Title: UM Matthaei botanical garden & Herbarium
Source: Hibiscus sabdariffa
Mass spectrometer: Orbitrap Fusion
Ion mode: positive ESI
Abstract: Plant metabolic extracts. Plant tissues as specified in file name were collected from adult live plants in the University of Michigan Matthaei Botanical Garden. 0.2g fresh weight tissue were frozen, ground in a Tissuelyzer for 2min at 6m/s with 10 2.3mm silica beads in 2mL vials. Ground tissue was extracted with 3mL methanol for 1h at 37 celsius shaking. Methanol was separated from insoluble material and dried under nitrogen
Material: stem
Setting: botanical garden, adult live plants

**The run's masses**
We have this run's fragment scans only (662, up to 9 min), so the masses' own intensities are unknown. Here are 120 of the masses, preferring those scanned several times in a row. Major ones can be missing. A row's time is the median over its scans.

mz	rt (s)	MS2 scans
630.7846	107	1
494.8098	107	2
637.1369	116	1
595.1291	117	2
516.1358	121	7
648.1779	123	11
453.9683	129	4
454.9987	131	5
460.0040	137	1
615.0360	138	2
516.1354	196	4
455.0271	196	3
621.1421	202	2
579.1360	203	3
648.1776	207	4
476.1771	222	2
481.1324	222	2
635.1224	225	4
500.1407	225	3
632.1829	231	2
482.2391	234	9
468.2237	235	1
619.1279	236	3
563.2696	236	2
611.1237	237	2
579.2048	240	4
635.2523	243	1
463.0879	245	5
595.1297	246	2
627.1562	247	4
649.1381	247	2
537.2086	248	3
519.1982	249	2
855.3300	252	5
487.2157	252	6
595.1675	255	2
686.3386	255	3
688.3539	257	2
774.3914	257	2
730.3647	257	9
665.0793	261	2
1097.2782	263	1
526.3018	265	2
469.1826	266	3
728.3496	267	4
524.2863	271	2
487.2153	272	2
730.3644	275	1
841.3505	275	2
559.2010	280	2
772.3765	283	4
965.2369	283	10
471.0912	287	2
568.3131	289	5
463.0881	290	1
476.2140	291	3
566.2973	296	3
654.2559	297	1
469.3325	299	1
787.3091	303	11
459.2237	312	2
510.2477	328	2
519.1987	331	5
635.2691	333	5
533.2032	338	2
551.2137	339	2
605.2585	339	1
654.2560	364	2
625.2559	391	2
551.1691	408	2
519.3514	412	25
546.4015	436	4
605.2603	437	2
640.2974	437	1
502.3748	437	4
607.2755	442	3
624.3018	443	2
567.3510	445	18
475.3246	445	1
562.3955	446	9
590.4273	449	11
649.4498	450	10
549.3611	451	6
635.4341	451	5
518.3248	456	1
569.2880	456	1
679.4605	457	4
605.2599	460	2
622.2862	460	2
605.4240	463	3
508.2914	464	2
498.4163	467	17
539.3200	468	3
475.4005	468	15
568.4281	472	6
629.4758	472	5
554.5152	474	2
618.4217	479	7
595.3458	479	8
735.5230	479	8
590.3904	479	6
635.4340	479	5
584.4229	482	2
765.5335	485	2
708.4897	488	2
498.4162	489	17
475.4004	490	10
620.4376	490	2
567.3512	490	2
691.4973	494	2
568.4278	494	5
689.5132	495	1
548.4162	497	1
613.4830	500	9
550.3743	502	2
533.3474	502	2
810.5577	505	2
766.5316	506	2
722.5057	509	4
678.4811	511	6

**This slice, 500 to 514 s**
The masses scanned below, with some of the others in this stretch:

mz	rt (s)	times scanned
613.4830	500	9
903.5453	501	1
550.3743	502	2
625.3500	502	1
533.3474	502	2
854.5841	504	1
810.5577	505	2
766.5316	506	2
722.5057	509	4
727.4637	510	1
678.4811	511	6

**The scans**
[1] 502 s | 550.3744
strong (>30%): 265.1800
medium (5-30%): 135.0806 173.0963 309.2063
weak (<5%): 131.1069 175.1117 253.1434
Peaks explained: 309.2063 C18H29O4+, 265.1800 C16H25O3+, 253.1434 C14H21O4+, 173.0963 C12H13O+, 135.0806 C9H11O+, 131.1069 C7H15O2+. [M+NH4]+ of C31H48O7; best candidate, uncertain: CCCCOCCOCC(O)COc1ccc(C(C)(C)c2ccc(OCC(O)COCCCC)cc2)cc1. (p = 0.65). Likely class: Benzene and substituted derivatives.
Possible structures for C31H48O7 [M+NH4]+ (probability): CCCCOCCOCC(O)COc1ccc(C(C)(C)c2ccc(OCC(O)COCCCC)cc2)cc1: 0.65; CC(C)COCCOCC(O)COc1ccc(C(C)(C)c2ccc(OCC(O)COCC(C)C)cc2)cc1 (in silico): 0.03; none of these: 0.32

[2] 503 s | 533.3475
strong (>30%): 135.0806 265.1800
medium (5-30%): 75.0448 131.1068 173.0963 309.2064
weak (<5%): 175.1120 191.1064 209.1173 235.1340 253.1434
Elutes with scan 1, and the two masses fit one molecule, C31H48O7, as [M+NH4]+ there and [M+H]+ here. [M+H]+ of C31H48O7, probably CCCCOCCOCC(O)COc1ccc(C(C)(C)c2ccc(OCC(O)COCCCC)cc2)cc1. (p = 0.74).
Possible structures for C31H48O7 [M+H]+ (probability): CCCCOCCOCC(O)COc1ccc(C(C)(C)c2ccc(OCC(O)COCCCC)cc2)cc1: 0.74; none of these: 0.26

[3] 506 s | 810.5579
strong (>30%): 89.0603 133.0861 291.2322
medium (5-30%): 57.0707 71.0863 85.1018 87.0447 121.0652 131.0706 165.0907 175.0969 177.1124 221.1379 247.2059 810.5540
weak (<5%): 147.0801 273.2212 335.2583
Assigned ions: 291.2322 C19H31O2+, 133.0861 C6H13O3+, 89.0603 C4H9O2+, 87.0447 C4H7O2+. Tentatively CCCCCCCCCc1ccc(OCCOCCOCCOCCOCCOCCOCCOCCOCCOCCOCCOCCOCCO)cc1 or a related isomer (C41H76O14, [M+NH4]+). (p = 0.52).
Possible structures for C41H76O14 [M+NH4]+ (probability): CCCCCCCCCc1ccc(OCCOCCOCCOCCOCCOCCOCCOCCOCCOCCOCCOCCOCCO)cc1: 0.23; CCCCCCC(C)(C)c1ccc(OCCOCCOCCOCCOCCOCCOCCOCCOCCOCCOCCOCCOCCO)cc1: 0.05; CCC(C)CCC(CC)c1ccc(OCCOCCOCCOCCOCCOCCOCCOCCOCCOCCOCCOCCOCCO)cc1: 0.05; CCCCCC(C)(CC)c1ccc(OCCOCCOCCOCCOCCOCCOCCOCCOCCOCCOCCOCCOCCO)cc1: 0.03; none of these: 0.64

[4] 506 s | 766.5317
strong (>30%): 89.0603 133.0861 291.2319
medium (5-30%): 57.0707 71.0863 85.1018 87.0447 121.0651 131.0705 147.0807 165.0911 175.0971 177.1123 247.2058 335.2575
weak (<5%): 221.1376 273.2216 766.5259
Tentatively CCCCCCCCCc1ccc(OCCOCCOCCOCCOCCOCCOCCOCCOCCOCCOCCOCCO)cc1 or a related isomer (C39H72O13, [M+NH4]+). (p = 0.52).
Possible structures for C39H72O13 [M+NH4]+ (probability): CCCCCCCCCc1ccc(OCCOCCOCCOCCOCCOCCOCCOCCOCCOCCOCCOCCO)cc1: 0.33; CCCCCCC(C)(C)c1ccc(OCCOCCOCCOCCOCCOCCOCCOCCOCCOCCOCCOCCO)cc1: 0.04; none of these: 0.63

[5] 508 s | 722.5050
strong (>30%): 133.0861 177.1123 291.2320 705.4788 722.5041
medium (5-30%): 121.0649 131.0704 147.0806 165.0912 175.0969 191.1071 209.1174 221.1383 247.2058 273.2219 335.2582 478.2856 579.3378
Neutral losses: NH3 to 705.4788. Assigned product ions: 705.4788 C37H69O12+, 291.2320 C19H31O2+, 177.1123 C8H17O4+, 133.0861 C6H13O3+. Tentatively CCCCCCCCCc1ccc(OCCOCCOCCOCCOCCOCCOCCOCCOCCOCCOCCO)cc1 or a related isomer (C37H68O12, [M+NH4]+). (p = 0.52).
Possible structures for C37H68O12 [M+NH4]+ (probability): CCCCCCCCCc1ccc(OCCOCCOCCOCCOCCOCCOCCOCCOCCOCCOCCO)cc1: 0.39; CCCCCCC(C)(C)c1ccc(OCCOCCOCCOCCOCCOCCOCCOCCOCCOCCOCCO)cc1: 0.05; CCC(C)CCC(CC)c1ccc(OCCOCCOCCOCCOCCOCCOCCOCCOCCOCCOCCO)cc1: 0.05; CCCCCC(C)(CC)c1ccc(OCCOCCOCCOCCOCCOCCOCCOCCOCCOCCOCCO)cc1: 0.04; none of these: 0.47

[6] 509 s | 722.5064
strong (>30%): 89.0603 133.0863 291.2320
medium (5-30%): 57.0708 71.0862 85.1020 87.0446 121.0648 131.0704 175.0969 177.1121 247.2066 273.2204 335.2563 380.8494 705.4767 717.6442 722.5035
Assigned ions: 291.2320 C19H31O2+, 177.1121 C8H17O4+, 133.0863 C6H13O3+, 89.0603 C4H9O2+. Tentatively CCCCCCCCCc1ccc(OCCOCCOCCOCCOCCOCCOCCOCCOCCOCCOCCO)cc1 or a related isomer (C37H68O12, [M+NH4]+). (p = 0.52).
Possible structures for C37H68O12 [M+NH4]+ (probability): CCCCCCCCCc1ccc(OCCOCCOCCOCCOCCOCCOCCOCCOCCOCCOCCO)cc1: 0.37; CCCCCCC(C)(C)c1ccc(OCCOCCOCCOCCOCCOCCOCCOCCOCCOCCOCCO)cc1: 0.11; CCC(C)CCC(CC)c1ccc(OCCOCCOCCOCCOCCOCCOCCOCCOCCOCCOCCO)cc1: 0.06; none of these: 0.46

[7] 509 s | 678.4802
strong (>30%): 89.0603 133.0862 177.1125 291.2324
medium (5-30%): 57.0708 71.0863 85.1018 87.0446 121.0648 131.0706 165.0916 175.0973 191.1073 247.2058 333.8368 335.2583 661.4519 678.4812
C35H68NO11+; most likely C35H64O11 as [M+NH4]+. No structure assigned. (p = 0.97). Likely class: Phenol ethers.
Possible structures for C35H64O11 [M+NH4]+ (probability): CCCCCCCCCc1ccc(OCCOCCOCCOCCOCCOCCOCCOCCOCCOCCO)cc1: 0.29; CCCCCCC(C)(C)c1ccc(OCCOCCOCCOCCOCCOCCOCCOCCOCCOCCO)cc1: 0.14; CC(C)C(C)CC(C)(C)c1ccc(OCCOCCOCCOCCOCCOCCOCCOCCOCCOCCO)cc1: 0.06; CC(C)CCCCCCc1ccc(OCCOCCOCCOCCOCCOCCOCCOCCOCCOCCO)cc1: 0.03; none of these: 0.48

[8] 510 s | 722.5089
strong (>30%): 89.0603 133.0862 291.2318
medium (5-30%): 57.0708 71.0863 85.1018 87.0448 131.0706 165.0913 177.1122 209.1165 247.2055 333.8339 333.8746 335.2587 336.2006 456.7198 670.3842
Tentatively CCCCCCCCCc1ccc(OCCOCCOCCOCCOCCOCCOCCOCCOCCOCCOCCO)cc1 or a related isomer (C37H68O12, [M+NH4]+). (p = 0.52). Likely class: Phenol ethers.
Possible structures for C37H68O12 [M+NH4]+ (probability): CCCCCCCCCc1ccc(OCCOCCOCCOCCOCCOCCOCCOCCOCCOCCOCCO)cc1: 0.37; CCCCCCC(C)(C)c1ccc(OCCOCCOCCOCCOCCOCCOCCOCCOCCOCCOCCO)cc1: 0.11; CCC(C)CCC(CC)c1ccc(OCCOCCOCCOCCOCCOCCOCCOCCOCCOCCOCCO)cc1: 0.06; none of these: 0.46

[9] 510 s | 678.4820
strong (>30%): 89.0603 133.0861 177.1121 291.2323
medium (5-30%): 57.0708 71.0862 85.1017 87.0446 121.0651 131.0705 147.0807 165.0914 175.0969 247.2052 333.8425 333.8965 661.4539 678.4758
C35H68NO11+; most likely C35H64O11 as [M+NH4]+. No structure assigned. (p = 0.97).
Possible structures for C35H64O11 [M+NH4]+ (probability): CCCCCCCCCc1ccc(OCCOCCOCCOCCOCCOCCOCCOCCOCCOCCO)cc1: 0.29; CCCCCCC(C)(C)c1ccc(OCCOCCOCCOCCOCCOCCOCCOCCOCCOCCO)cc1: 0.14; CC(C)C(C)CC(C)(C)c1ccc(OCCOCCOCCOCCOCCOCCOCCOCCOCCOCCO)cc1: 0.06; CC(C)CCCCCCc1ccc(OCCOCCOCCOCCOCCOCCOCCOCCOCCOCCO)cc1: 0.03; none of these: 0.48

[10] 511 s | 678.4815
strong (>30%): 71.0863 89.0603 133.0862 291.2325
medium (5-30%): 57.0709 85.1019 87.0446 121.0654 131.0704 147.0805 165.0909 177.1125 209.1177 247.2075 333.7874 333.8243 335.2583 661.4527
Assigned product ions: 291.2325 C19H31O2+, 133.0862 C6H13O3+, 89.0603 C4H9O2+, 71.0863 C5H11+. C35H68NO11+; most likely C35H64O11 as [M+NH4]+. No structure assigned. (p = 0.96).
Possible structures for C35H64O11 [M+NH4]+ (probability): CCCCCCCCCc1ccc(OCCOCCOCCOCCOCCOCCOCCOCCOCCOCCO)cc1: 0.29; CCCCCCC(C)(C)c1ccc(OCCOCCOCCOCCOCCOCCOCCOCCOCCOCCO)cc1: 0.14; CC(C)C(C)CC(C)(C)c1ccc(OCCOCCOCCOCCOCCOCCOCCOCCOCCOCCO)cc1: 0.06; CC(C)CCCCCCc1ccc(OCCOCCOCCOCCOCCOCCOCCOCCOCCOCCO)cc1: 0.03; none of these: 0.48

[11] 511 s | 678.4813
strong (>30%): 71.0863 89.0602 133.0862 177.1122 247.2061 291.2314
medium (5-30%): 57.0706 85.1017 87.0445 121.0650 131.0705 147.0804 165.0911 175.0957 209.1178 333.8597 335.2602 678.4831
C35H68NO11+; most likely C35H64O11 as [M+NH4]+. No structure assigned. (p = 0.97).
Possible structures for C35H64O11 [M+NH4]+ (probability): CCCCCCCCCc1ccc(OCCOCCOCCOCCOCCOCCOCCOCCOCCOCCO)cc1: 0.29; CCCCCCC(C)(C)c1ccc(OCCOCCOCCOCCOCCOCCOCCOCCOCCOCCO)cc1: 0.14; CC(C)C(C)CC(C)(C)c1ccc(OCCOCCOCCOCCOCCOCCOCCOCCOCCOCCO)cc1: 0.06; CC(C)CCCCCCc1ccc(OCCOCCOCCOCCOCCOCCOCCOCCOCCOCCO)cc1: 0.03; none of these: 0.48

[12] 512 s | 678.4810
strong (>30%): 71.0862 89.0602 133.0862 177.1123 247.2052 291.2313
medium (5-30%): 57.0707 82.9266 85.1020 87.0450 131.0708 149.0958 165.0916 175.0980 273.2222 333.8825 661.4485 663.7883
Assigned product ions: 177.1123 C8H17O4+, 133.0862 C6H13O3+, 89.0602 C4H9O2+. C35H68NO11+; most likely C35H64O11 as [M+NH4]+. No structure assigned. (p = 0.95).
Possible structures for C35H64O11 [M+NH4]+ (probability): CCCCCCCCCc1ccc(OCCOCCOCCOCCOCCOCCOCCOCCOCCOCCO)cc1: 0.29; CCCCCCC(C)(C)c1ccc(OCCOCCOCCOCCOCCOCCOCCOCCOCCOCCO)cc1: 0.14; CC(C)C(C)CC(C)(C)c1ccc(OCCOCCOCCOCCOCCOCCOCCOCCOCCOCCO)cc1: 0.06; CC(C)CCCCCCc1ccc(OCCOCCOCCOCCOCCOCCOCCOCCOCCOCCO)cc1: 0.03; none of these: 0.48

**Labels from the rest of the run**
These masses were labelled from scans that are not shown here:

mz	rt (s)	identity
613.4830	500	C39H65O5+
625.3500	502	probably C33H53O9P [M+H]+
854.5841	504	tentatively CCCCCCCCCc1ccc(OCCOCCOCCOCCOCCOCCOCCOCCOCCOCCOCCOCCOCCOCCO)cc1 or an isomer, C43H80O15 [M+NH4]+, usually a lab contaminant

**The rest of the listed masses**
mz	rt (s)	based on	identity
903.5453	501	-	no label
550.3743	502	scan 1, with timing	probably [M+NH4]+ of the molecule that gives 533.3474 (C31H48O7), usually a lab contaminant
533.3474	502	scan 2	likely CCCCOCCOCC(O)COc1ccc(C(C)(C)c2ccc(OCC(O)COCCCC)cc2)cc1, C31H48O7 [M+H]+, usually a lab contaminant
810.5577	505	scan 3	tentatively CCCCCCCCCc1ccc(OCCOCCOCCOCCOCCOCCOCCOCCOCCOCCOCCOCCOCCO)cc1 or an isomer, C41H76O14 [M+NH4]+, usually a lab contaminant
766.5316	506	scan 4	tentatively CCCCCCCCCc1ccc(OCCOCCOCCOCCOCCOCCOCCOCCOCCOCCOCCOCCO)cc1 or an isomer, C39H72O13 [M+NH4]+, usually a lab contaminant
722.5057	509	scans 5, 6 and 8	tentatively CCCCCCCCCc1ccc(OCCOCCOCCOCCOCCOCCOCCOCCOCCOCCOCCO)cc1 or an isomer, C37H68O12 [M+NH4]+, usually a lab contaminant
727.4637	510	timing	probably [M+Na]+ of the molecule that gives 722.5057 (C37H68O12), usually a lab contaminant
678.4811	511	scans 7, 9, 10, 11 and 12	probably C35H64O11 [M+NH4]+

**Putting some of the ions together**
- At 502 s, 2 masses probably come from one molecule, likely CCCCOCCOCC(O)COc1ccc(C(C)(C)c2ccc(OCC(O)COCCCC)cc2)cc1 (C31H48O7), usually a lab contaminant: 533.3474 [M+H]+ and 550.3743 [M+NH4]+.
- At 509 s, 2 masses probably come from one molecule, tentatively CCCCCCCCCc1ccc(OCCOCCOCCOCCOCCOCCOCCOCCOCCOCCOCCO)cc1 or an isomer (C37H68O12), usually a lab contaminant: 722.5057 [M+NH4]+ and 727.4637 [M+Na]+.